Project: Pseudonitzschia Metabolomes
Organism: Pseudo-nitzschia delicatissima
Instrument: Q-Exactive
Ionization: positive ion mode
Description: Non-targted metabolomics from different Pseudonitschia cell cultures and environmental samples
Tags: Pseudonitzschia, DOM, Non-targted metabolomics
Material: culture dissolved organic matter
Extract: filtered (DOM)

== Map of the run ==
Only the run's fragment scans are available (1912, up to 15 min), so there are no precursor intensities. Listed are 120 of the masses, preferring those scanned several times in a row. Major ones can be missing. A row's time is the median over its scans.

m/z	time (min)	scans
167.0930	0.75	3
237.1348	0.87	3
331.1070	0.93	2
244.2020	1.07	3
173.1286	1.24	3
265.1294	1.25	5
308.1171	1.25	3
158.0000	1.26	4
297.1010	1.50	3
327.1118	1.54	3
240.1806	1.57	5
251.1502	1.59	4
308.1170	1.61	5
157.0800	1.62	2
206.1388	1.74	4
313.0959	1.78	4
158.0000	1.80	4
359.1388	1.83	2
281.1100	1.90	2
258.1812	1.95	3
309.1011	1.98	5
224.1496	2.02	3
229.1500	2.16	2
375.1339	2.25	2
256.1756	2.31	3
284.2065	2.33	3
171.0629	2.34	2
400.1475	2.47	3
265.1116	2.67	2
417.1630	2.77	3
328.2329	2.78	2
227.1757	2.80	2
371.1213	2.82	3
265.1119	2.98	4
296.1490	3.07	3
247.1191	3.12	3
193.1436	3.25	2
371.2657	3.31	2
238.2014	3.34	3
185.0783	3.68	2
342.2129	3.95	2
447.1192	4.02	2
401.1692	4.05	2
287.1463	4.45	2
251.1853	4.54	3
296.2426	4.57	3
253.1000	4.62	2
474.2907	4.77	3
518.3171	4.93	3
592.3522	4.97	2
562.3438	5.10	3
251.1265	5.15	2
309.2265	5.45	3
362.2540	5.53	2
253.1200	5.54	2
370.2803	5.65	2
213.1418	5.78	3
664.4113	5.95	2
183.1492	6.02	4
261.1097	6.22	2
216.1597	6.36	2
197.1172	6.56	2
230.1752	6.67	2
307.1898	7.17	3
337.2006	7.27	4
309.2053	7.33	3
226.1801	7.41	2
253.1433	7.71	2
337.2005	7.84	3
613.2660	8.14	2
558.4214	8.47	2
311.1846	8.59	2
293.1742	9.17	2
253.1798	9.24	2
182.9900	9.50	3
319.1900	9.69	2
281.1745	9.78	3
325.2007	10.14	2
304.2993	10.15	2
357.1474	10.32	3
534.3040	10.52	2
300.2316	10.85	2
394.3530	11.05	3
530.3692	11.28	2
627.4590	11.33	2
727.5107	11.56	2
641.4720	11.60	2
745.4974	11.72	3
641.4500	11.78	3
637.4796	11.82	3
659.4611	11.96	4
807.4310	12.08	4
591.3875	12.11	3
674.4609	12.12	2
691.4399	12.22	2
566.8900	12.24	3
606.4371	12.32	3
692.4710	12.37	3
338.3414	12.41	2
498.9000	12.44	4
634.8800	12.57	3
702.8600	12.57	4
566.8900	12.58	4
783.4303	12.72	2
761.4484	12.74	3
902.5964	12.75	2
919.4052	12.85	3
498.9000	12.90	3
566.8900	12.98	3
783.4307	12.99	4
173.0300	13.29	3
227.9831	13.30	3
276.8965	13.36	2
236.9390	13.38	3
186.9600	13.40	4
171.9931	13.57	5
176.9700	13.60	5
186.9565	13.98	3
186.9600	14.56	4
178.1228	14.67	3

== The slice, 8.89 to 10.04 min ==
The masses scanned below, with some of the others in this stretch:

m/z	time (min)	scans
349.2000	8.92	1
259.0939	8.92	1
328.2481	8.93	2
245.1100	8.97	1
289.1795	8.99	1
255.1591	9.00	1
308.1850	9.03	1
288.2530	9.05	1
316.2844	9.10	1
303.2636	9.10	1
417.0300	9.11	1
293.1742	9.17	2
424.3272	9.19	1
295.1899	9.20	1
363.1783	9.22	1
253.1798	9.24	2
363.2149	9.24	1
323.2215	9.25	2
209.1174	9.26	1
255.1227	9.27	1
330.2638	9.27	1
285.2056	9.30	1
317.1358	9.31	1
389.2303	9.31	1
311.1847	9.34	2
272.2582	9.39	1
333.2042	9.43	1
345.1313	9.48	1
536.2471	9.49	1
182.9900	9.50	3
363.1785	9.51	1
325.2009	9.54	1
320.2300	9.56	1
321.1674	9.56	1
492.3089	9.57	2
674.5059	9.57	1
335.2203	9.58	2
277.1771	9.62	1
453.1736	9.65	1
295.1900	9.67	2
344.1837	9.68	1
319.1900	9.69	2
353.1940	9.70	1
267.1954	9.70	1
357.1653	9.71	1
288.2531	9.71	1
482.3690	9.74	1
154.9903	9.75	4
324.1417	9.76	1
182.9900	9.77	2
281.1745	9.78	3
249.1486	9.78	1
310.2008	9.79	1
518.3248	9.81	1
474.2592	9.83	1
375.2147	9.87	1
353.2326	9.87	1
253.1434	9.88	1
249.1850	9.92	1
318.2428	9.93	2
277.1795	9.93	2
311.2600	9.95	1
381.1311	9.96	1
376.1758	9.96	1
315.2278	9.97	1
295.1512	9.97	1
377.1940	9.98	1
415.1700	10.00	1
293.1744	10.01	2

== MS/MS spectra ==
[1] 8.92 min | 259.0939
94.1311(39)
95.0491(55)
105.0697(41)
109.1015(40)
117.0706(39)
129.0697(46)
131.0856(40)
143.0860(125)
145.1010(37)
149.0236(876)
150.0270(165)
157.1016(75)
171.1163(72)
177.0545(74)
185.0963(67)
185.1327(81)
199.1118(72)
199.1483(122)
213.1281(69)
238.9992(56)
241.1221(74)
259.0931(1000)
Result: Likely formula C13H16O4 ([M+Na]+, ion C13H16NaO4+). Another ion of the same compound would help confirm this.

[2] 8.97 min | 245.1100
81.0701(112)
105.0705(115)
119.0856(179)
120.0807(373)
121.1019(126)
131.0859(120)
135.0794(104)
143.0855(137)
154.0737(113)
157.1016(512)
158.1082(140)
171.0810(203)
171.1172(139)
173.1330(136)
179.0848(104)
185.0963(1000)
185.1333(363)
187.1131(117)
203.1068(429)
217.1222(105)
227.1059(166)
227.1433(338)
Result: By mass alone: 171.1172 C13H15+, 157.1016 C12H13+, 143.0855 C11H11+, 120.0807 C8H10N+, 119.0856 C9H11+.

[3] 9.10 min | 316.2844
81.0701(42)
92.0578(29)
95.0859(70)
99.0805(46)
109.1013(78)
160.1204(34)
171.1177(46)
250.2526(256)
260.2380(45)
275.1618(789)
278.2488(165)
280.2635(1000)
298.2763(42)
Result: Likely formula C18H37NO3 ([M+H]+, ion C18H38NO3+).

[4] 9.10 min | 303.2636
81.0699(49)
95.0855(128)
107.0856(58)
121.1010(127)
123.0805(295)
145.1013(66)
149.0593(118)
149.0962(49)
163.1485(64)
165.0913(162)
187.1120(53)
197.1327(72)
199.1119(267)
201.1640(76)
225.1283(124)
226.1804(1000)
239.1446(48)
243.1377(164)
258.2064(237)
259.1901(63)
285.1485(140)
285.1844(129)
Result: Candidate ion formulas, none certain: C16H35N2O3+, score 0.09. Precursor loses C2H7N to 258.2064. By mass alone: 95.0855 C7H11+.

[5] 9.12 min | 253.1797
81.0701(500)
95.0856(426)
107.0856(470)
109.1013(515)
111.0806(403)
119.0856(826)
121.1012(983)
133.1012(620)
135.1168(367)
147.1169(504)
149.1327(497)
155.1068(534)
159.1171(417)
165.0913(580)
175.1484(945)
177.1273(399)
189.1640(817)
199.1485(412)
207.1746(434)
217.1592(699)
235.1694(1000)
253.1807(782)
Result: Likely formula C15H24O3 ([M+H]+, ion C15H25O3+).

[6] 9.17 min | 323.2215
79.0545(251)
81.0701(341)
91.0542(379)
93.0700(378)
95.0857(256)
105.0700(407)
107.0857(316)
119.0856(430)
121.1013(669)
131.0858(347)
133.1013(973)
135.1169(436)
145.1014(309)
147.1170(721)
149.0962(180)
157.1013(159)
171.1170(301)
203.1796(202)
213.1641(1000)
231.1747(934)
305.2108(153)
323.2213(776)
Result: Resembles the [M+H]+ spectrum of Dihydrotestosterone (CC12CCC3C(CCC4CC(=O)CCC43C)C1CCC2O, m/z 291.2319); the precursor differs by +O2. Formula C19H30O4, [M+H]+. The link is tentative.

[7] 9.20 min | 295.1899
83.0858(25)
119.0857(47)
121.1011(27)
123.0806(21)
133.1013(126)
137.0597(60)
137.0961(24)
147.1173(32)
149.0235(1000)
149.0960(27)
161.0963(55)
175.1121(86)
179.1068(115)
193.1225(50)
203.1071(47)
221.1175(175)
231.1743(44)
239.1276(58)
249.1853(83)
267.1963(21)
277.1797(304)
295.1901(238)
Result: The ion is C17H27O4+.

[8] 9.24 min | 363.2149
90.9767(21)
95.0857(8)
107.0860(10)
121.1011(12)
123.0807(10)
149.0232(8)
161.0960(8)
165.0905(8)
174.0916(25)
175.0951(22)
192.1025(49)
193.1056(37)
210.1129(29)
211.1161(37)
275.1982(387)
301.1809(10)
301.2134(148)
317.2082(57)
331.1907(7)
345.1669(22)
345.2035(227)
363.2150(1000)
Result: Likely formula C19H32O5 ([M+Na]+, ion C19H32NaO5+).

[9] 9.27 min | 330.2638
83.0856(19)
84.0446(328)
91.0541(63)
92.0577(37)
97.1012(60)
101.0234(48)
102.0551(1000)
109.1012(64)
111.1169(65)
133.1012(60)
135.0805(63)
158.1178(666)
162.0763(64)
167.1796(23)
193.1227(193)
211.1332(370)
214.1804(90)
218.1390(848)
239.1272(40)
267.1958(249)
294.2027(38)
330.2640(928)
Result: Likely formula C18H35NO4 ([M+H]+, ion C18H36NO4+).

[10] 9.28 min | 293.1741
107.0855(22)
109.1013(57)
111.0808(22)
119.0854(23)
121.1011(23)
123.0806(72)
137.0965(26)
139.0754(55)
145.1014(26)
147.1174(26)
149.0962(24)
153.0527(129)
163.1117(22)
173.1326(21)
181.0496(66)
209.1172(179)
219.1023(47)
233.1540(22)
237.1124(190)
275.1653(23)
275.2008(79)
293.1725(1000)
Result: Precursor loses C4H8 to 237.1124, C2H4O2 to 233.1540, C6H10O4 to 147.1174. By mass alone: 147.1174 C11H15+, 145.1014 C11H13+, 137.0965 C9H13O+, 123.0806 C8H11O+, 109.1013 C8H13+.

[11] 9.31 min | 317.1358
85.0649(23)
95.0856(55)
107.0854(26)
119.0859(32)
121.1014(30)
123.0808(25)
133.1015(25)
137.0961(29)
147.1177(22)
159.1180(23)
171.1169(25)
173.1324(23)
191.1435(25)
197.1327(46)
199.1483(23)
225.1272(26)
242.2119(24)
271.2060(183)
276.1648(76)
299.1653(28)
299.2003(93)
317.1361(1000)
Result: Likely formula C16H22O5 ([M+Na]+, ion C16H22NaO5+). A better scan would help confirm this.

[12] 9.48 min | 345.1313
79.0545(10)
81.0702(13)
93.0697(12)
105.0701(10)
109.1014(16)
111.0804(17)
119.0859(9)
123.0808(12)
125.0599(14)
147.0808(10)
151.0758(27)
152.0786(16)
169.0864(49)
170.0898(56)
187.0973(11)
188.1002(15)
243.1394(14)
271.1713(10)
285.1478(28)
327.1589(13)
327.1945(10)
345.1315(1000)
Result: Ion formula probably C17H22NaO6+.

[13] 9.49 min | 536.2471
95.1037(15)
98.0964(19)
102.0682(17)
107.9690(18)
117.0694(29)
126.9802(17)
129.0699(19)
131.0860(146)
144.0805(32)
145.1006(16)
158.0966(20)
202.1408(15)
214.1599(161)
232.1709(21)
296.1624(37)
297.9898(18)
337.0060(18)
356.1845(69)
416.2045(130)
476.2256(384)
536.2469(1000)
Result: Precursor loses C2H4O2 to 476.2256, C6H12O6 to 356.1845. By mass alone: 158.0966 C11H12N+, 144.0805 C10H10N+, 131.0860 C10H11+, 117.0694 C9H9+.

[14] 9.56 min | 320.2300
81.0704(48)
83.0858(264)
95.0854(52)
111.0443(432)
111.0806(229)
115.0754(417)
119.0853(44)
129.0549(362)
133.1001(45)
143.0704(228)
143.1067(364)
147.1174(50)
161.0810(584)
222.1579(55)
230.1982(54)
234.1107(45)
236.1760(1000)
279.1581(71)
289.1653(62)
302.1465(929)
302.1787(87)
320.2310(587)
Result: By mass alone: 143.1067 C8H15O2+, 115.0754 C6H11O2+, 111.0806 C7H11O+, 111.0443 C6H7O2+, 83.0858 C6H11+.

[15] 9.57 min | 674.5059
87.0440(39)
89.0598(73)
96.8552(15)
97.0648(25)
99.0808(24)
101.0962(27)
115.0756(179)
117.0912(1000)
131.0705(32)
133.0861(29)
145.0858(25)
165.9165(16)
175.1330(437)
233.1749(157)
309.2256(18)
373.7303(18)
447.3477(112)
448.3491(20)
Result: [M+NH4]+ of C33H68O12, probably PPG (11), CC(O)COC(C)COC(C)COC(C)COC(C)COC(C)COC(C)COC(C)COC(C)COC(C)COC(C)CO. Likely class: Organooxygen compounds.
Structure candidates for C33H68O12 [M+NH4]+, most likely first: 0.70 PPG (11), CC(O)COC(C)COC(C)COC(C)COC(C)COC(C)COC(C)COC(C)COC(C)COC(C)COC(C)CO | 0.30 other

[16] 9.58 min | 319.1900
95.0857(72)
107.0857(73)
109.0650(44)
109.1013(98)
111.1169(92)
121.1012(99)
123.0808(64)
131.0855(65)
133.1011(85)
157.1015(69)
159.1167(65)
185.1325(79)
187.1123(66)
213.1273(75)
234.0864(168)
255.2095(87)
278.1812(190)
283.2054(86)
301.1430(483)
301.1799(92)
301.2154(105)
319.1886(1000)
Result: Precursor loses H2O to 301.1799. By mass alone: 133.1011 C10H13+, 121.1012 C9H13+, 111.1169 C8H15+, 109.1013 C8H13+, 107.0857 C8H11+.

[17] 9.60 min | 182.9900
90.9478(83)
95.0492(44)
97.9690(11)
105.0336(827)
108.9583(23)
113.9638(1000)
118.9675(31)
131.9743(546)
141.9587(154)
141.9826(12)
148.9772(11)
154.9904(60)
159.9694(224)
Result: Likely inorganic or metal-containing ion.

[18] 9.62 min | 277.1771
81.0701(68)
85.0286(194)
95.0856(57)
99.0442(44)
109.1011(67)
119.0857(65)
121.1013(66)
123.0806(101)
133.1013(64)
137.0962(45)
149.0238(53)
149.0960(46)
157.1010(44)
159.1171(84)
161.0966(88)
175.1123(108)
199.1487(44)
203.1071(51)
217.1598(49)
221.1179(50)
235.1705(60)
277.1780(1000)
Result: Likely formula C15H26O3 ([M+Na]+, ion C15H26NaO3+). A better scan would help confirm this.

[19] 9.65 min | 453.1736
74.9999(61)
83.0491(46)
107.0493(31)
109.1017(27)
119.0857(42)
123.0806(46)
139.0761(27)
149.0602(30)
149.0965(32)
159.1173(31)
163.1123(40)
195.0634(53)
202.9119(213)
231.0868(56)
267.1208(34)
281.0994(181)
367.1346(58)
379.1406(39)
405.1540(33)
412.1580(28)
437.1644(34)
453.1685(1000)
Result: By mass alone: 163.1123 C11H15O+, 149.0965 C10H13O+, 123.0806 C8H11O+, 119.0857 C9H11+, 83.0491 C5H7O+.

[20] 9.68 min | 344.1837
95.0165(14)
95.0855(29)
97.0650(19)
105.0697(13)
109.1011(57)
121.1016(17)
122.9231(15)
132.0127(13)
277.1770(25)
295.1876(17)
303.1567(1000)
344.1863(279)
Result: Ion formula probably C18H27NNaO4+. Another ion of the same compound would help confirm this.

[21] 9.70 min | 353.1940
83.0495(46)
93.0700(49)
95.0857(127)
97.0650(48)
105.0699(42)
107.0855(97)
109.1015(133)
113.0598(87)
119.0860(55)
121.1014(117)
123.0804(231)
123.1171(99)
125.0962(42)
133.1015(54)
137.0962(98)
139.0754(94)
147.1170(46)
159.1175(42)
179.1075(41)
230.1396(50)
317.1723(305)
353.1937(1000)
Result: Ion formula probably C17H30NaO6+. Another ion of the same compound would help confirm this.

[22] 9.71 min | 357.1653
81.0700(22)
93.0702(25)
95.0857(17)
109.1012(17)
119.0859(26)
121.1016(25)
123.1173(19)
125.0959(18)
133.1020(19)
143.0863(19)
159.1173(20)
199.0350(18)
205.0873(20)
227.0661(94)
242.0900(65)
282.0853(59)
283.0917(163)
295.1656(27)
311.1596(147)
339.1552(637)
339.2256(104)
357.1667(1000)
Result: Candidate ion formulas, none certain: C16H25N2O7+, score 0.89. Top candidate: [M+H]+ of C16H24N2O7. Precursor loses H2O to 339.1552, CH2O2 to 311.1596.

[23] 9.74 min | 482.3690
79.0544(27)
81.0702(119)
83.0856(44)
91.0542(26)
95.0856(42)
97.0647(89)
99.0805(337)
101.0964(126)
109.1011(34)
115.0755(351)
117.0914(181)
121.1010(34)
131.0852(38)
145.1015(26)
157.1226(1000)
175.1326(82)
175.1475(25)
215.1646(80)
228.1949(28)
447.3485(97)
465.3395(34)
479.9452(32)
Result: Likely formula C24H48O8 ([M+NH4]+, ion C24H52NO8+).
Structure candidates for C24H48O8 [M+NH4]+, most likely first: 0.16 C=CCOCC(C)OCC(C)OCC(C)OCC(C)OCC(C)OCC(C)OCC(C)O (in silico) | 0.05 1,5,9,13,17,21,25,29-octaoxacyclodotriacontane, C1COCCCOCCCOCCCOCCCOCCCOCCCOCCCOC1 | 0.05 CCC(C)(C)C(=O)OCCCOCCCOCCCOCCCOCCCOCCCO | 0.74 other

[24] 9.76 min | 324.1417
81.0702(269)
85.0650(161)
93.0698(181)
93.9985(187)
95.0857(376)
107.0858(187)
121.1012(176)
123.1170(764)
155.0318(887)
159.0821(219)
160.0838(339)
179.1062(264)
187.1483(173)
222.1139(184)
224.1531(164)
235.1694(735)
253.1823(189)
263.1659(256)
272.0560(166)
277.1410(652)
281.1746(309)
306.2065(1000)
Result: By mass alone: 123.1170 C9H15+, 107.0858 C8H11+, 95.0857 C7H11+, 93.0698 C7H9+, 81.0702 C6H9+.

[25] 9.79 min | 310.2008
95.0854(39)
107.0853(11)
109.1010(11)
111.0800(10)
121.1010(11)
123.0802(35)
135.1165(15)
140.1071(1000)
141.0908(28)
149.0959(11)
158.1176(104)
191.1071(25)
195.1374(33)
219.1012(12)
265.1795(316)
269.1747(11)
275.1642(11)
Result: Ion formula probably C17H28NO4+.

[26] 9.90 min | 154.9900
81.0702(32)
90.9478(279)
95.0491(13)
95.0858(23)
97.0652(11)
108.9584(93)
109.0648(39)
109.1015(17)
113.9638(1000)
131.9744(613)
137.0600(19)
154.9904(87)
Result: Likely iron adduct ion: FeC4H7N2O+.

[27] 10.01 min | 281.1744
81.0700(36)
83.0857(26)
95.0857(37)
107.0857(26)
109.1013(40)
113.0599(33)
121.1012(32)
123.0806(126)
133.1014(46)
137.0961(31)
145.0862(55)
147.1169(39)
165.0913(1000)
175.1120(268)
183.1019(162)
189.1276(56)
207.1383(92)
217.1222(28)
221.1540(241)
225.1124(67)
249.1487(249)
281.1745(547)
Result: Likely formula C16H24O4 ([M+H]+, ion C16H25O4+).

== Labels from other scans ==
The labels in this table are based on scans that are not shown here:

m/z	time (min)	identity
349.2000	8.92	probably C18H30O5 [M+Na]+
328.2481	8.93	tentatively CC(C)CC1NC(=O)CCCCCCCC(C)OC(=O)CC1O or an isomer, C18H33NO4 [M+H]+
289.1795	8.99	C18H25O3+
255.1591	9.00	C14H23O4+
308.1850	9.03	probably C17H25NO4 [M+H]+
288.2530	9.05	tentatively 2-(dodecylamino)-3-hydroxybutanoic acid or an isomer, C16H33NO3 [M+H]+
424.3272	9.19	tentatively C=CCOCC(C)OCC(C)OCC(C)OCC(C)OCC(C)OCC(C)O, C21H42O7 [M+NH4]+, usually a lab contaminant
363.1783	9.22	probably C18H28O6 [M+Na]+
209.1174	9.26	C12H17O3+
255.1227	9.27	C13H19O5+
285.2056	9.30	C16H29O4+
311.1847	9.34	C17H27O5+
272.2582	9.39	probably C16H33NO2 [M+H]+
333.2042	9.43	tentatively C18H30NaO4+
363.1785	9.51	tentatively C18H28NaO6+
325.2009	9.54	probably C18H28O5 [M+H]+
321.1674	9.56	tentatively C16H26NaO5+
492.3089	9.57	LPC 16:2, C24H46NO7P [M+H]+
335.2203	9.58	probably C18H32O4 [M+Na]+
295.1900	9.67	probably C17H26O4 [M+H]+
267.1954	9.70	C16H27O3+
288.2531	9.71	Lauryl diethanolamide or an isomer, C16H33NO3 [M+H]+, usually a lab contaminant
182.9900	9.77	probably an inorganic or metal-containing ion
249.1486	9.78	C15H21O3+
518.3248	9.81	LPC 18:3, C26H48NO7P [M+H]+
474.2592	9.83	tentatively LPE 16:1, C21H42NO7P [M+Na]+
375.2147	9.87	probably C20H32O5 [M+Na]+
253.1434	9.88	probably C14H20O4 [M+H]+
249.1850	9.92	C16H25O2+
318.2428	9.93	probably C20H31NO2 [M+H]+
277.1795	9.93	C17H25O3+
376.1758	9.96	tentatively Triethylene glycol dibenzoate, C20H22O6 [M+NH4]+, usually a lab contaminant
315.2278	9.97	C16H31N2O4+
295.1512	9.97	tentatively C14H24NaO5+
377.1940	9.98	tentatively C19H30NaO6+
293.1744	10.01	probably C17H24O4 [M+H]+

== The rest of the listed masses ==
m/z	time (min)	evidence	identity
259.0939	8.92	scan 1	probably C13H16O4 [M+Na]+
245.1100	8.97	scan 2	no label
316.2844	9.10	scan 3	probably C18H37NO3 [M+H]+
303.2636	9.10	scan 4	no label
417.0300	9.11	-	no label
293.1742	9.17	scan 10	no label
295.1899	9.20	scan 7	C17H27O4+
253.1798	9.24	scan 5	probably C15H24O3 [M+H]+
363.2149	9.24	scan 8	probably C19H32O5 [M+Na]+
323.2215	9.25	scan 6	probably C19H30O4 [M+H]+
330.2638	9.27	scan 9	probably C18H35NO4 [M+H]+
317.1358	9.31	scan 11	probably C16H22O5 [M+Na]+
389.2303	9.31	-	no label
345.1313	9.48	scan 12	tentatively C17H22NaO6+
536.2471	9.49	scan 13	no label
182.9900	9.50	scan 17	probably an inorganic or metal-containing ion
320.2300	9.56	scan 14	no label
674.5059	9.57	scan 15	likely PPG (11), C33H68O12 [M+NH4]+, usually a lab contaminant
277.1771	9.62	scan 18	probably C15H26O3 [M+Na]+
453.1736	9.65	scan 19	no label
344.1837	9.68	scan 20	tentatively C18H27NNaO4+
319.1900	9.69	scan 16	no label
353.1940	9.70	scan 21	tentatively C17H30NaO6+
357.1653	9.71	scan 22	no label
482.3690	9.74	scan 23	probably C24H48O8 [M+NH4]+
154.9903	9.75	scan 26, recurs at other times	probably an iron adduct ion (perhaps background, or a peak's tail)
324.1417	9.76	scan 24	no label
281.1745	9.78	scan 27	probably C16H24O4 [M+H]+
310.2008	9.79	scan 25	tentatively C17H28NO4+
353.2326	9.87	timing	probably [M+H]+ of the molecule that gives 375.2147 (C20H32O5)
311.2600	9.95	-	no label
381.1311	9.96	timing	probably [M+Na]+ of the molecule that gives 376.1758 (tentatively Triethylene glycol dibenzoate), usually a lab contaminant
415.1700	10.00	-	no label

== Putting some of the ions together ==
- At 9.87 min, 2 masses probably come from one molecule, C20H32O5: 375.2147 [M+Na]+ and 353.2326 [M+H]+.
- At 9.96 min, 2 masses probably come from one molecule, tentatively Triethylene glycol dibenzoate (C20H22O6), usually a lab contaminant: 376.1758 [M+NH4]+ and 381.1311 [M+Na]+.